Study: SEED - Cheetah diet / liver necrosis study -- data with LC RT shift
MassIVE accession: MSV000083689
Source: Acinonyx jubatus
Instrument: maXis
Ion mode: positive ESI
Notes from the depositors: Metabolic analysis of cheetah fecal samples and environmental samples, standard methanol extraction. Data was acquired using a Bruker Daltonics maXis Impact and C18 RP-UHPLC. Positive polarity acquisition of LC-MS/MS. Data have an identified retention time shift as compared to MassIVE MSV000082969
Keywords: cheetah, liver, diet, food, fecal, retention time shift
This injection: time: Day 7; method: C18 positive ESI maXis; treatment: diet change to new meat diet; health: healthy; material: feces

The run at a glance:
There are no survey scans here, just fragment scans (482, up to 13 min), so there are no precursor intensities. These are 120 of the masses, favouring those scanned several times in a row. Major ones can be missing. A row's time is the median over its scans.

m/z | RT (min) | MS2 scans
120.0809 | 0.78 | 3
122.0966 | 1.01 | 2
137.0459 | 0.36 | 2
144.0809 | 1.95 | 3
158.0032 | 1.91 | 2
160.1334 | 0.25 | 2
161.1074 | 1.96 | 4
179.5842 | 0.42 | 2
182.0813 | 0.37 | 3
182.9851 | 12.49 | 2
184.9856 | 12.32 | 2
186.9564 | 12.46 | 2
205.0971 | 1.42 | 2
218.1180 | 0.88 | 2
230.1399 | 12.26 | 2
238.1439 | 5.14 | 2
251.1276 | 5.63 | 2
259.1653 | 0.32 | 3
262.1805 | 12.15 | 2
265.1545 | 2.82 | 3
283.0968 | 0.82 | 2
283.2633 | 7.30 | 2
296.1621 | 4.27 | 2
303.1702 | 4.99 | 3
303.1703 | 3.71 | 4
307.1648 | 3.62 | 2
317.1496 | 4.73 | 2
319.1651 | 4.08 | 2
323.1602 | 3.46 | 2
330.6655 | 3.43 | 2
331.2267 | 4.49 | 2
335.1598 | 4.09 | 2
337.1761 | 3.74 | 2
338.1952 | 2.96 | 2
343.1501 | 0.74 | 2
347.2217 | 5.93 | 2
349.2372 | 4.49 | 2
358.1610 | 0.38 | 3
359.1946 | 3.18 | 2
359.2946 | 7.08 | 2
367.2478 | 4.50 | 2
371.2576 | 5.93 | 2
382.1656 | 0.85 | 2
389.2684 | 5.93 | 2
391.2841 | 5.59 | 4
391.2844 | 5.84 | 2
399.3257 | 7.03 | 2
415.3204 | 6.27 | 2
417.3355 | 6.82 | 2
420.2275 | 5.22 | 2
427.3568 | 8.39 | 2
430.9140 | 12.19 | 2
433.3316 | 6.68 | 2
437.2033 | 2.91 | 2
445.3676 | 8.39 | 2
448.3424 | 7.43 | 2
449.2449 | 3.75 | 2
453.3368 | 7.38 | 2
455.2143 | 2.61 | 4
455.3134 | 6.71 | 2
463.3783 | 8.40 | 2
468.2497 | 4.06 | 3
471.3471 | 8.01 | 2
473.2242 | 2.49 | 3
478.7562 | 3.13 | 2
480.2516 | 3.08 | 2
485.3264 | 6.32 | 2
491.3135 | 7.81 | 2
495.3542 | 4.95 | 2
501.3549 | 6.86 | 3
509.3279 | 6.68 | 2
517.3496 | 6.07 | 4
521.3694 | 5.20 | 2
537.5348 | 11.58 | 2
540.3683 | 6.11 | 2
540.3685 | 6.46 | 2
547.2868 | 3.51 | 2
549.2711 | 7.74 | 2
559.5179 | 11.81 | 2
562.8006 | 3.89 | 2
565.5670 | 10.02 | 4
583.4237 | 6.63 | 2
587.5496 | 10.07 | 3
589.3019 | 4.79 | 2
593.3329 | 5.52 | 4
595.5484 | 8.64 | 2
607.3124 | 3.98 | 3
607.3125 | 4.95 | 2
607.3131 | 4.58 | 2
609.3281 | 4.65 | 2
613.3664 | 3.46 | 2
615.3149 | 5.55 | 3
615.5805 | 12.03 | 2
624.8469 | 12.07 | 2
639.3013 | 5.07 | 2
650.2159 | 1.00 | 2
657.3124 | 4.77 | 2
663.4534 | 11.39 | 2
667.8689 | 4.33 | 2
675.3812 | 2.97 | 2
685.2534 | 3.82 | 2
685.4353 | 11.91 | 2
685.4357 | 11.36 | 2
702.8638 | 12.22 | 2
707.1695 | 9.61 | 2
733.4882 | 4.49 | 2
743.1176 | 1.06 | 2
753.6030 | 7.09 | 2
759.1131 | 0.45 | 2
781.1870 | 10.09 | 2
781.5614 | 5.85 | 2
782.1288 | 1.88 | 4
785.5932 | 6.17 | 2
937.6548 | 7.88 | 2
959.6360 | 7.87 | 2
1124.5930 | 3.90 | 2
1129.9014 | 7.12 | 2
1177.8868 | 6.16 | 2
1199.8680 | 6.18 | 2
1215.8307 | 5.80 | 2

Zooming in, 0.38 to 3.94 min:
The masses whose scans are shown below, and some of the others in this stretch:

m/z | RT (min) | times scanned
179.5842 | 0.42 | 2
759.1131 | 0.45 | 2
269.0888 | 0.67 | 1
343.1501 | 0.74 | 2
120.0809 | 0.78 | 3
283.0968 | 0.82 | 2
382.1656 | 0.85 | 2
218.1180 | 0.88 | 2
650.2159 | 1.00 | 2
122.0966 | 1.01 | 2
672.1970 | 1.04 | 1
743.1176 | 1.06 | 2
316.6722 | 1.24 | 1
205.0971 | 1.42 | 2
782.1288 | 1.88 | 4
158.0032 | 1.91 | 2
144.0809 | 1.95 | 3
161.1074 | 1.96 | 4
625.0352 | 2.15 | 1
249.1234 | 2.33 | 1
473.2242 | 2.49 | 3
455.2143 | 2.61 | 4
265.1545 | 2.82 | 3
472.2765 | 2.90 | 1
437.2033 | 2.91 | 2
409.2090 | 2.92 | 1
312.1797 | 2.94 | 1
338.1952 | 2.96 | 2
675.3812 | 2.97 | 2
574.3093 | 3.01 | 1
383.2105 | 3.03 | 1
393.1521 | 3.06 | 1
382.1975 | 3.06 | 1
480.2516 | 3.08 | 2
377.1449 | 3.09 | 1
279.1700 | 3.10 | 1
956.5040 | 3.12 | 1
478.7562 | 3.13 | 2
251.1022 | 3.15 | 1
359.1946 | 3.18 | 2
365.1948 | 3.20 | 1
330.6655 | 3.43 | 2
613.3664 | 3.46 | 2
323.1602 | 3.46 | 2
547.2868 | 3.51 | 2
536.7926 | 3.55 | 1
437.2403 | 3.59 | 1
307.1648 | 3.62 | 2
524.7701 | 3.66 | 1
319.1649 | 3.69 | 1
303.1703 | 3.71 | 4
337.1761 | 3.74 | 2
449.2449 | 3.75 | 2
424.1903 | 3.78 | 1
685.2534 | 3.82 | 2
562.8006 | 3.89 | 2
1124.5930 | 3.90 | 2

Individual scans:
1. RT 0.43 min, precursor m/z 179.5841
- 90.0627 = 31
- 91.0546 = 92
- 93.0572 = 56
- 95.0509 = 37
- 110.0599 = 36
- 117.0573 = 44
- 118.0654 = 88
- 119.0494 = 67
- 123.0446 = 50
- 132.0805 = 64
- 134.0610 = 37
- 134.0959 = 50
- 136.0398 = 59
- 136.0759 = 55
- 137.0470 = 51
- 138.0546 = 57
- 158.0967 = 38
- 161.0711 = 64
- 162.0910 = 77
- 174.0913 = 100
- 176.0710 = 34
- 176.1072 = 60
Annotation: No formula scored well. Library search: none.

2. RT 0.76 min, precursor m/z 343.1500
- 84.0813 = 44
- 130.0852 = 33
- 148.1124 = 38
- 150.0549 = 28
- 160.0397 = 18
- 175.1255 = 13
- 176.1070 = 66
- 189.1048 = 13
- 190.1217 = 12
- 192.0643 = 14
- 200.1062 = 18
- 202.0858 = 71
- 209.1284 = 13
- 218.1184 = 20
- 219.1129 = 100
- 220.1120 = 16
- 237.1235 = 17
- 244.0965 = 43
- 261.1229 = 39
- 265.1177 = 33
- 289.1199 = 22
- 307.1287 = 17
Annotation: Ion C15H23N2O7+, likely [M+H]+ of C15H22N2O7; structure open. Confidence 0.89. Likely class: Carboxylic acids and derivatives.
Assigned peaks: 84.0813 = C5H10N+; 148.1124 = C10H14N+; 150.0549 = C8H8NO2+; 160.0397 = C9H6NO2+; 176.1070 = C11H14NO+; 200.1062 = C13H14NO+; 202.0858 = C12H12NO2+; 209.1284 = C11H17N2O2+; 218.1184 = C13H16NO2+; 219.1129 = C12H15N2O2+; 237.1235 = C12H17N2O3+; 244.0965 = C14H14NO3+; 261.1229 = C14H17N2O3+; 265.1177 = C13H17N2O4+; 307.1287 = C15H19N2O5+
Structure candidates for C15H22N2O7 [M+H]+, most likely first: NC(CCCCn1c(C(=O)O)ccc1C1OCC(O)C1O)C(=O)O (in silico), p=0.13; not listed, p=0.87

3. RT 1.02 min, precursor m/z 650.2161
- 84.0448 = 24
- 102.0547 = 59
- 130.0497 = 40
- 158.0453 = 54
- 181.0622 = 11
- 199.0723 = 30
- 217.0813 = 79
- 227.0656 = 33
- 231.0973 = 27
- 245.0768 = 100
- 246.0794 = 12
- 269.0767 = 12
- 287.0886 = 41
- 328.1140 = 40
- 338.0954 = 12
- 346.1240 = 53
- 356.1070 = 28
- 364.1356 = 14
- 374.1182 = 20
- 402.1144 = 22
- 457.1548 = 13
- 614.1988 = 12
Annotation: Ion C24H36N5O16+, likely [M+H]+ of C24H35N5O16; structure open. Confidence 0.95.
Assigned peaks: 84.0448 = C4H6NO+; 102.0547 = C4H8NO2+; 130.0497 = C5H8NO3+; 199.0723 = C8H11N2O4+; 217.0813 = C8H13N2O5+; 227.0656 = C9H11N2O5+; 231.0973 = C9H15N2O5+; 245.0768 = C9H13N2O6+; 269.0767 = C11H13N2O6+; 287.0886 = C11H15N2O7+; 328.1140 = C13H18N3O7+; 338.0954 = C9H16N5O9+; 346.1240 = C13H20N3O8+; 364.1356 = C13H22N3O9+; 374.1182 = C14H20N3O9+; 402.1144 = C15H20N3O10+; 457.1548 = C17H29O14+
Structure candidates for C24H35N5O16 [M+H]+, most likely first: CC(=O)NC(CC(=O)O)C(=O)NC(CCC(=O)O)C(=O)NC(CC(=O)O)C(=O)NC(CCC(=O)O)C(=O)NC(C(=O)O)C(C)O (in silico), p=0.19; not listed, p=0.81

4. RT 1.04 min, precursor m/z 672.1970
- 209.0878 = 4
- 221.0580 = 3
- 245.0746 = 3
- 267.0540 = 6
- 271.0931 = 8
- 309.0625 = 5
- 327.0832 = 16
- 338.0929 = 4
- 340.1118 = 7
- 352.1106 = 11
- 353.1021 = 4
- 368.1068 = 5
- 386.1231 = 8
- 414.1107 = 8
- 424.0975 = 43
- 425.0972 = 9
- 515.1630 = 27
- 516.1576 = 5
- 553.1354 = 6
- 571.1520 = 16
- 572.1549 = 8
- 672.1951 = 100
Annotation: Appears at about the same time as scan 3, and the two masses fit one molecule, C24H35N5O16, as [M+H]+ there and [M+Na]+ here. The ion is then C24H35N5NaO16+.
Assigned peaks: 209.0878 = C5H13N4O5+; 221.0580 = C13H10NaO2+; 245.0746 = C7H14N2NaO6+; 271.0931 = C11H15N2O6+; 340.1118 = C12H19N3NaO7+; 368.1068 = C13H19N3NaO8+; 386.1231 = C20H20NO7+; 425.0972 = C21H17N2O8+; 553.1354 = C17H28N3NaO16+•; 672.1951 = precursor
Structure candidates for C24H35N5O16 [M+Na]+, most likely first: CC(=O)NC(CC(=O)O)C(=O)NC(CCC(=O)O)C(=O)NC(CC(=O)O)C(=O)NC(CCC(=O)O)C(=O)NC(C(=O)O)C(C)O (in silico), p=0.22; not listed, p=0.78

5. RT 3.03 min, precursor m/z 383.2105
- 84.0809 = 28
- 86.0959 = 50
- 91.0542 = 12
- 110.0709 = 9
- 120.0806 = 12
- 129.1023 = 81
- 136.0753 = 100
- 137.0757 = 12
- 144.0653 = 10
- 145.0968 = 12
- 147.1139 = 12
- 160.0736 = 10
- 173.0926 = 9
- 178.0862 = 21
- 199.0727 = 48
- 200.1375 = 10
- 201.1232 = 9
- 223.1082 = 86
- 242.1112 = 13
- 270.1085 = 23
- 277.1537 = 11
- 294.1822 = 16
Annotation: Small ions: 173.0926 C7H13N2O3+, 145.0968 C6H13N2O2+, 144.0653 C6H10NO3+, 129.1023 C6H13N2O+, 120.0806 C8H10N+, 110.0709 C5H8N3+, 91.0542 C7H7+, 86.0959 C5H12N+, 84.0809 C5H10N+. No formula scored well. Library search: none.

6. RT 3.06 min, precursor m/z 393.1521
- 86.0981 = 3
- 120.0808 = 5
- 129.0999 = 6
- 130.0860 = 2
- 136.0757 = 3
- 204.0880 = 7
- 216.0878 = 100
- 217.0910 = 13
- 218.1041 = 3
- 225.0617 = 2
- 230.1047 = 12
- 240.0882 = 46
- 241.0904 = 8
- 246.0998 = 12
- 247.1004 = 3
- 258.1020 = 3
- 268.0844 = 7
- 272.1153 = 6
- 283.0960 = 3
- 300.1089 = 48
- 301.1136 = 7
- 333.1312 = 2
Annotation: [M+H]+ of C16H20N6O6; best candidate, uncertain: COC(=O)NC(C(=O)OC)C(O)Cc1c(C)nc2n(C)c3nc[nH]c3c(=O)n12. Confidence 0.64. Likely class: Carboxylic acids and derivatives.
Assigned peaks: 120.0808 = C8H10N+; 204.0880 = C9H10N5O+; 240.0882 = C12H10N5O+; 246.0998 = C13H14N2O3+•; 272.1153 = C13H14N5O2+; 300.1089 = C14H14N5O3+
Structure candidates for C16H20N6O6 [M+H]+, most likely first: COC(=O)NC(C(=O)OC)C(O)Cc1c(C)nc2n(C)c3nc[nH]c3c(=O)n12, p=0.64; COC(=O)NC(CC(O)c1c(C)nc2n(C)c3nc[nH]c3c(=O)n12)C(=O)OC (in silico), p=0.03; not listed, p=0.33

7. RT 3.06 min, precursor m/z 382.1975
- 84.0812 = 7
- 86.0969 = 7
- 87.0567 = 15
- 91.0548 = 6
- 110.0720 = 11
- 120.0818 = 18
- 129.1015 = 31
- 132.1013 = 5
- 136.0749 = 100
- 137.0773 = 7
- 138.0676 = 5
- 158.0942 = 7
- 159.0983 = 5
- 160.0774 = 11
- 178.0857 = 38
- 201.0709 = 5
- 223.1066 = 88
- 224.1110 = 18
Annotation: Ion C18H28N3O6+, likely [M+H]+ of C18H27N3O6; structure open. A better scan would help confirm this. Confidence 0.91.
Assigned peaks: 84.0812 = C5H10N+; 86.0969 = C5H12N+; 91.0548 = C7H7+; 110.0720 = C5H8N3+; 120.0818 = C8H10N+; 129.1015 = C6H13N2O+; 132.1013 = C6H14NO2+; 136.0749 = C8H10NO+; 178.0857 = C10H12NO2+; 201.0709 = C16H9+
Structure candidates for C18H27N3O6 [M+H]+, most likely first: Ser-Tyr-Leu, CC(C)CC(NC(=O)C(Cc1ccc(O)cc1)NC(=O)C(N)CO)C(=O)O, p=0.07; Ser-Tyr-Ile, CCC(C)C(NC(=O)C(Cc1ccc(O)cc1)NC(=O)C(N)CO)C(=O)O, p=0.06; Tyr-Ser-Leu, CC(C)CC(NC(=O)C(CO)NC(=O)C(N)Cc1ccc(O)cc1)C(=O)O, p=0.03; not listed, p=0.84

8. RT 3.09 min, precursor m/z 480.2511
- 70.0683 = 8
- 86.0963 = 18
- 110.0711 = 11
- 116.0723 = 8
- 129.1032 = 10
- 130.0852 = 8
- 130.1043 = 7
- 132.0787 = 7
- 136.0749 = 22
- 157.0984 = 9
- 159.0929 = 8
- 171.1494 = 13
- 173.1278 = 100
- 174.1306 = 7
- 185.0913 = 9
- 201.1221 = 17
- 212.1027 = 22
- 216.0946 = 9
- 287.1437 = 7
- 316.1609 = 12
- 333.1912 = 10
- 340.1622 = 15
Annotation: Small ions: 171.1494 C9H19N2O+, 110.0711 C5H8N3+, 86.0963 C5H12N+. No formula scored well. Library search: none.

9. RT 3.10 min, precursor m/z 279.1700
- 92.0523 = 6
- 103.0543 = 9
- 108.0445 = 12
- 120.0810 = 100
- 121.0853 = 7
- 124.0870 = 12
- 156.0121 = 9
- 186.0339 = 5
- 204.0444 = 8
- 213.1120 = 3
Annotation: Ion C15H23N2O3+, likely [M+H]+ of C15H22N2O3; structure open. Confidence 1.00. Likely class: Carboxylic acids and derivatives.
Assigned peaks: 103.0543 = C8H7+; 108.0445 = C6H6NO+; 120.0810 = C8H10N+
Structure candidates for C15H22N2O3 [M+H]+, most likely first: H-Phe-Leu-OH, CC(C)CC(NC(=O)C(N)Cc1ccccc1)C(=O)O, p=0.06; Phenylalanylisoleucine, CCC(C)C(NC(=O)C(N)Cc1ccccc1)C(=O)O, p=0.04; not listed, p=0.90

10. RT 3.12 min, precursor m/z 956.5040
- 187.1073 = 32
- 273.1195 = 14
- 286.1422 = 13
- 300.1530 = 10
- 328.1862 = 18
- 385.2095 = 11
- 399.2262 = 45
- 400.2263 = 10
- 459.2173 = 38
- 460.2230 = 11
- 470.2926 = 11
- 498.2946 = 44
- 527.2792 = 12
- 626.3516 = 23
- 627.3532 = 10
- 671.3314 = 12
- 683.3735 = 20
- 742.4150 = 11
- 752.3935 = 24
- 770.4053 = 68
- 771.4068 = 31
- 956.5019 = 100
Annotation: No formula scored well. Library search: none.

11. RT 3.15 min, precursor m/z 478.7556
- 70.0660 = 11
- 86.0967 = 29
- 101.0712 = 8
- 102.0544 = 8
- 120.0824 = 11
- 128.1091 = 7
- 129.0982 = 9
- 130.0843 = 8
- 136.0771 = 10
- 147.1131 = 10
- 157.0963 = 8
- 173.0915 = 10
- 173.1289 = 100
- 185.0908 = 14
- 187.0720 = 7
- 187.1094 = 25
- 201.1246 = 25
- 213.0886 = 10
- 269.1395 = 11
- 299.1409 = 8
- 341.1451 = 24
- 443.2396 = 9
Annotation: Small ions: 173.1289 C8H17N2O2+, 147.1131 C6H15N2O2+, 102.0544 C4H8NO2+, 101.0712 C4H9N2O+, 86.0967 C5H12N+. No formula scored well. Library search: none.

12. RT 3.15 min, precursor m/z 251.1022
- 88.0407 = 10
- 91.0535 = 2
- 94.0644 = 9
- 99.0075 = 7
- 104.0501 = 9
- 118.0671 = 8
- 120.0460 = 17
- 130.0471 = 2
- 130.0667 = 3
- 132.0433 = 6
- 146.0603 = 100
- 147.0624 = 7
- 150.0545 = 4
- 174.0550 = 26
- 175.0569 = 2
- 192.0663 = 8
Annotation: Likely 2-acetamido-4-(2-aminophenyl)-4-oxobutanoic acid, CC(=O)NC(CC(=O)c1ccccc1N)C(=O)O (C12H14N2O4, [M+H]+). Confidence 0.85. Likely class: Organooxygen compounds.
Assigned peaks: 94.0644 = C6H8N+ (piece *c1ccccc1N); 99.0075 = C4H3O3+; 104.0501 = C7H6N+; 146.0603 = C9H8NO+; 174.0550 = C10H8NO2+; 192.0663 = C10H10NO3+ (piece *C(CC(=O)c1ccccc1N)C(=O)O)
Structure candidates for C12H14N2O4 [M+H]+, most likely first: 2-acetamido-4-(2-aminophenyl)-4-oxobutanoic acid, CC(=O)NC(CC(=O)c1ccccc1N)C(=O)O, p=0.85; not listed, p=0.15

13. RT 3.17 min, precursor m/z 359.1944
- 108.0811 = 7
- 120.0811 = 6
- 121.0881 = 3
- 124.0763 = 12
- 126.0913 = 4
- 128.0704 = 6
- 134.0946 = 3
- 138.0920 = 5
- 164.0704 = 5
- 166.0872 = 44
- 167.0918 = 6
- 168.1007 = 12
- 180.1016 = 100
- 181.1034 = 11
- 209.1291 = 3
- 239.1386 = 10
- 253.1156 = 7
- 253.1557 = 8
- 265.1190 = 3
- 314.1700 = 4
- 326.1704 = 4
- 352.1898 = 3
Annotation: Possibly a dimer of the ion at 180.1016. Small ions: 138.0920 C8H12NO+, 128.0704 C6H10NO2+, 124.0763 C7H10NO+, 120.0811 C8H10N+, 108.0811 C7H10N+. No formula scored well. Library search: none.

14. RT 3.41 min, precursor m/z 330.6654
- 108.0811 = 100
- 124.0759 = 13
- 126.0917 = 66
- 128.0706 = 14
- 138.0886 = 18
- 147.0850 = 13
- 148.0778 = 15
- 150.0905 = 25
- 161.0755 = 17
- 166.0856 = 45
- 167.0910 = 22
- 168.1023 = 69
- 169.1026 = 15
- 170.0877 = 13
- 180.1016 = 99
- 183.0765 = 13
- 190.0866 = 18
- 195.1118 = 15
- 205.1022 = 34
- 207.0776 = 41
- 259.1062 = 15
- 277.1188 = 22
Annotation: Small ions: 128.0706 C6H10NO2+, 126.0917 C7H12NO+, 124.0759 C7H10NO+, 108.0811 C7H10N+. No formula scored well. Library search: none.

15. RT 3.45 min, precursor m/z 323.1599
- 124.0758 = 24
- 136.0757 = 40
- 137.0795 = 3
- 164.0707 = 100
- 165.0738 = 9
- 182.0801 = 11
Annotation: Tentative composition C16H23N2O5+. Confidence 0.51.
Assigned peaks: 124.0758 = C7H10NO+; 136.0757 = C8H10NO+; 164.0707 = C9H10NO2+

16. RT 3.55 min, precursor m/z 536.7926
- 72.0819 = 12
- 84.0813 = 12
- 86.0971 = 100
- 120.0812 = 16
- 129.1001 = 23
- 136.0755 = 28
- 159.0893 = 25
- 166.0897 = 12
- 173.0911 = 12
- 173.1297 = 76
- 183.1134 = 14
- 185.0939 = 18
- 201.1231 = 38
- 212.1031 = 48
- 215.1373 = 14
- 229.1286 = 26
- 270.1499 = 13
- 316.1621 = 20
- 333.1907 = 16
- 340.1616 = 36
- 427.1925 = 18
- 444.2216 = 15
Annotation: Small ions: 136.0755 C8H10NO+, 120.0812 C8H10N+, 86.0971 C5H12N+, 84.0813 C5H10N+. No formula scored well. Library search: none.

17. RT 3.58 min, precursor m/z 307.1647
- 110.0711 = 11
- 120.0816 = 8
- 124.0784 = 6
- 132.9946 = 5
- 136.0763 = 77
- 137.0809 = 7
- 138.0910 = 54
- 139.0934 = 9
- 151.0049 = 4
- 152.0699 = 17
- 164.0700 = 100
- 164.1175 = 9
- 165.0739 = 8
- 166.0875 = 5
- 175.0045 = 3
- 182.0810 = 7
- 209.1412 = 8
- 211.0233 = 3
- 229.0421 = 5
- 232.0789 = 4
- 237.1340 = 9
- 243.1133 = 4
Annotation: Tentative composition C16H23N2O4+. A better scan would help confirm this. Confidence 0.88.
Assigned peaks: 120.0816 = C8H10N+; 136.0763 = C8H10NO+; 138.0910 = C8H12NO+; 152.0699 = C8H10NO2+; 164.0700 = C9H10NO2+; 182.0810 = C9H12NO3+

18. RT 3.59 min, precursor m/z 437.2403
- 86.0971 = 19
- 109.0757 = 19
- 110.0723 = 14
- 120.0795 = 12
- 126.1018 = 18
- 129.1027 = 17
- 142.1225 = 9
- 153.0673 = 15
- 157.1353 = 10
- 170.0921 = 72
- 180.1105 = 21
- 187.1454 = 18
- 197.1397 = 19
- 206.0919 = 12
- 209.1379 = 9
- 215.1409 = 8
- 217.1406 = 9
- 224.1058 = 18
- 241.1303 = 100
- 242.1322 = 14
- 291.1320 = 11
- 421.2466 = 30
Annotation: Small ions: 170.0921 C7H12N3O2+, 142.1225 C8H16NO+, 129.1027 C6H13N2O+, 109.0757 C6H9N2+, 86.0971 C5H12N+. No formula scored well. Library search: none.

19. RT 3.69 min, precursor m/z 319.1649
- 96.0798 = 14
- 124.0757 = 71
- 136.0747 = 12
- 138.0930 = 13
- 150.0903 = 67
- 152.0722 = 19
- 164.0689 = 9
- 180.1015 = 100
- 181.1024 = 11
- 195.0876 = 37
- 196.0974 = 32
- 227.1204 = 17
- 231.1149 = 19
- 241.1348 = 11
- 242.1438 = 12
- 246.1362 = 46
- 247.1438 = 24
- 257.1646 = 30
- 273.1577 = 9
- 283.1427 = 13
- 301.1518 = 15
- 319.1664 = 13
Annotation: Ion C17H23N2O4+, likely [M+H]+ of C17H22N2O4; structure open. A better scan would help confirm this. Confidence 0.82.
Assigned peaks: 124.0757 = C7H10NO+; 180.1015 = C10H14NO2+; 196.0974 = C10H14NO3+; 246.1362 = C14H18N2O2+•; 247.1438 = C14H19N2O2+; 257.1646 = C16H21N2O+; 319.1664 = precursor

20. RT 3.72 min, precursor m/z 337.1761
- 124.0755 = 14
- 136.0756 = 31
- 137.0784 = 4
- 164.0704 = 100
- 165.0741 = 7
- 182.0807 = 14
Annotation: Tentative composition C17H25N2O5+. Confidence 0.54.
Assigned peaks: 124.0755 = C7H10NO+; 136.0756 = C8H10NO+; 164.0704 = C9H10NO2+; 182.0807 = C9H12NO3+

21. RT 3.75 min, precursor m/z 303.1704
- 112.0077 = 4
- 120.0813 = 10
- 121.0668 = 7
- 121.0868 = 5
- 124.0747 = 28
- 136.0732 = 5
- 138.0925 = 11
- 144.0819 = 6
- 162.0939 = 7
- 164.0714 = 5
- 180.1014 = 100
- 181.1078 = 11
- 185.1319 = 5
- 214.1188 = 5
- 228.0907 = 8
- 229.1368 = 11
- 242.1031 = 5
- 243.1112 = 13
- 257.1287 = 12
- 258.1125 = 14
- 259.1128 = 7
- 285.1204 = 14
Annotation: Tentative composition C17H23N2O3+. The call may need more than this one scan. Confidence 0.64.
Assigned peaks: 120.0813 = C8H10N+; 121.0868 = C5H13O3+; 164.0714 = C9H10NO2+; 180.1014 = C10H14NO2+; 185.1319 = C14H17+; 257.1287 = C15H17N2O2+; 258.1125 = C15H16NO3+
Structure candidates for C17H22N2O3 [M+H]+, most likely first: CCC1=C(C)C(=O)NC1=Cc1[nH]c(C)c(CCC(=O)O)c1C, p=0.11; not listed, p=0.89

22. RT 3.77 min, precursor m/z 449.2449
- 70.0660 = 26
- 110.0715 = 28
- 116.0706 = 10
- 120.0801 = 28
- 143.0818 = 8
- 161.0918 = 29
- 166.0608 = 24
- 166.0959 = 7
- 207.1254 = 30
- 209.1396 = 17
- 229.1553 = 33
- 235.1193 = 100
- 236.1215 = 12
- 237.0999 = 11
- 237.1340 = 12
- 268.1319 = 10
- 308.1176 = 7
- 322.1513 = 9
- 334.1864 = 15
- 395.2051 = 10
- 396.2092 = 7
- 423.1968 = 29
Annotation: Probably not a sample metabolite as such: magnesium adduct ion, MgC17H37N4O8+. Confidence 0.81.

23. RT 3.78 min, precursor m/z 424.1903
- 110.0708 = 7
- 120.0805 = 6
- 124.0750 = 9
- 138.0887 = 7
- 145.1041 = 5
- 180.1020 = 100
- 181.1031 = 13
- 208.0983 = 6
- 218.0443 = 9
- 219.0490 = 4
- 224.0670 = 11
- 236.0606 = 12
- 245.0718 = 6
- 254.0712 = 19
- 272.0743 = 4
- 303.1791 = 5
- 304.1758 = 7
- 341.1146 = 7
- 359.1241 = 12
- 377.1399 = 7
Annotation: Small ions: 120.0805 C8H10N+, 110.0708 C5H8N3+. No formula scored well. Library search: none.

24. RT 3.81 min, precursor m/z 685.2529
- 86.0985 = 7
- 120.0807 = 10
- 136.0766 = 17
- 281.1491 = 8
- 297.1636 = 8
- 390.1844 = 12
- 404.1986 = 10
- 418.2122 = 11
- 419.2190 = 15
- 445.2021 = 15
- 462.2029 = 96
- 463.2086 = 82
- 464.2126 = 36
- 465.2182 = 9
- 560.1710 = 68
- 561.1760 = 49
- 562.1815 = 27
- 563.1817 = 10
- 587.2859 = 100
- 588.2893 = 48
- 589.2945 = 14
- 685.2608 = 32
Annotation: Ion C33H41N4O10S+, likely [M+H]+ of C33H40N4O10S; structure open. Confidence 0.87. Likely class: Tetrapyrroles and derivatives.
Assigned peaks: 120.0807 = C8H10N+; 136.0766 = C8H10NO+; 281.1491 = C14H21N2O4+; 419.2190 = C22H31N2O6+; 462.2029 = C26H28N3O5+; 560.1710 = C26H30N3O9S+; 561.1760 = C31H29O10+; 562.1815 = C29H28N3O9+; 587.2859 = C33H39N4O6+; 685.2608 = precursor

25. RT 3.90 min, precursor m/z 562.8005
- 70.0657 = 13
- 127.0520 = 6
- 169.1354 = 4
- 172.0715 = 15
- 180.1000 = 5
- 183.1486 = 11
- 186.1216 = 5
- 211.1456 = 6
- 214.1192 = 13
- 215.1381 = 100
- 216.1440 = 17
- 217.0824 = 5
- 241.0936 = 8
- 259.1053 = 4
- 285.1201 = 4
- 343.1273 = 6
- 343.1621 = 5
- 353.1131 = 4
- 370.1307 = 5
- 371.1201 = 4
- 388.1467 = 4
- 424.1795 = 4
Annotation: Small ions: 172.0715 C6H10N3O3+, 70.0657 C4H8N+. No formula scored well. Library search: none.

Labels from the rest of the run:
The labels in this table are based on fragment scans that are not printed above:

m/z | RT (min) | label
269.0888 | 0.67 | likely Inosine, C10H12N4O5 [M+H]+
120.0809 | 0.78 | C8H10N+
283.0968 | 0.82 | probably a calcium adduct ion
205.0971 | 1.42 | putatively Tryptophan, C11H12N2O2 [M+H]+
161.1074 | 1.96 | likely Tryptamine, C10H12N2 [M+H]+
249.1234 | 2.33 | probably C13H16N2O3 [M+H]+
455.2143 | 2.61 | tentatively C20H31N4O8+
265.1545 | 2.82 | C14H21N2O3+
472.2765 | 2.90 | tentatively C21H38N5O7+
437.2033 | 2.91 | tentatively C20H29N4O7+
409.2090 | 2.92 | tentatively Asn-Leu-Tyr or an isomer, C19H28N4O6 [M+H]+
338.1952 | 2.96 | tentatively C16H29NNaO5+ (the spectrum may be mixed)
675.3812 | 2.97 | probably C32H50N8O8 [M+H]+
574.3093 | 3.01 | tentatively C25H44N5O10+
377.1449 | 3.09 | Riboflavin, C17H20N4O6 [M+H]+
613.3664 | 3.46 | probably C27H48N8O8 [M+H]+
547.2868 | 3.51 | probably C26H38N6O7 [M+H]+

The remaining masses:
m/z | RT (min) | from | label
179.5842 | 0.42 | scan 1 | unassigned
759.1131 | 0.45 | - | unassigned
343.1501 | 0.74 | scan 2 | probably C15H22N2O7 [M+H]+
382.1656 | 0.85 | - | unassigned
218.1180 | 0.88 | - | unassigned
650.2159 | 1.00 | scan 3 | probably C24H35N5O16 [M+H]+
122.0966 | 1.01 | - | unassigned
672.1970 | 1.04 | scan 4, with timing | probably [M+Na]+ of the molecule that gives 650.2159 (C24H35N5O16)
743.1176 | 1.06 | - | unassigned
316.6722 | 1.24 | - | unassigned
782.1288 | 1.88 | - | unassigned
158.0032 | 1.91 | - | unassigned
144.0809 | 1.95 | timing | probably [M+H-NH3]+ of the molecule that gives 161.1074 (likely Tryptamine)
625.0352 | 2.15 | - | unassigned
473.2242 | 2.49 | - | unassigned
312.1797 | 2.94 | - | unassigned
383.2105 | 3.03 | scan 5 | unassigned
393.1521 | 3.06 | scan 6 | tentatively COC(=O)NC(C(=O)OC)C(O)Cc1c(C)nc2n(C)c3nc[nH]c3c(=O)n12, C16H20N6O6 [M+H]+
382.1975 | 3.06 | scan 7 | probably C18H27N3O6 [M+H]+
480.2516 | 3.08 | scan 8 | unassigned
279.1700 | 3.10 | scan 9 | probably C15H22N2O3 [M+H]+
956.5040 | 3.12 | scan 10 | unassigned
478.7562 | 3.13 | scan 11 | unassigned
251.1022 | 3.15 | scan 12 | likely 2-acetamido-4-(2-aminophenyl)-4-oxobutanoic acid, C12H14N2O4 [M+H]+
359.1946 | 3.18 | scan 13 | unassigned
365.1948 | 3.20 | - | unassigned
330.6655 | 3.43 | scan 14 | unassigned
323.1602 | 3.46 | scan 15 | tentatively C16H23N2O5+
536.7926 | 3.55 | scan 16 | unassigned
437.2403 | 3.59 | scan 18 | unassigned
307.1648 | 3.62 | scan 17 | tentatively C16H23N2O4+
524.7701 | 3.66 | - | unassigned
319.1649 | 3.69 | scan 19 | probably C17H22N2O4 [M+H]+
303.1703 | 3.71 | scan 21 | tentatively C17H23N2O3+
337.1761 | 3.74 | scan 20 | tentatively C17H25N2O5+
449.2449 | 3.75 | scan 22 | probably a magnesium adduct ion
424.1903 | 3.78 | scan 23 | unassigned
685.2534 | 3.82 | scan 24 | probably C33H40N4O10S [M+H]+
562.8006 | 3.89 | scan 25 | unassigned
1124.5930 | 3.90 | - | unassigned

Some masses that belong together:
- At 1.00 min, 2 masses probably come from one molecule, C24H35N5O16: 650.2159 [M+H]+ and 672.1970 [M+Na]+.
- At 1.96 min, 2 masses probably come from one molecule, likely Tryptamine (C10H12N2): 161.1074 [M+H]+ and 144.0809 [M+H-NH3]+.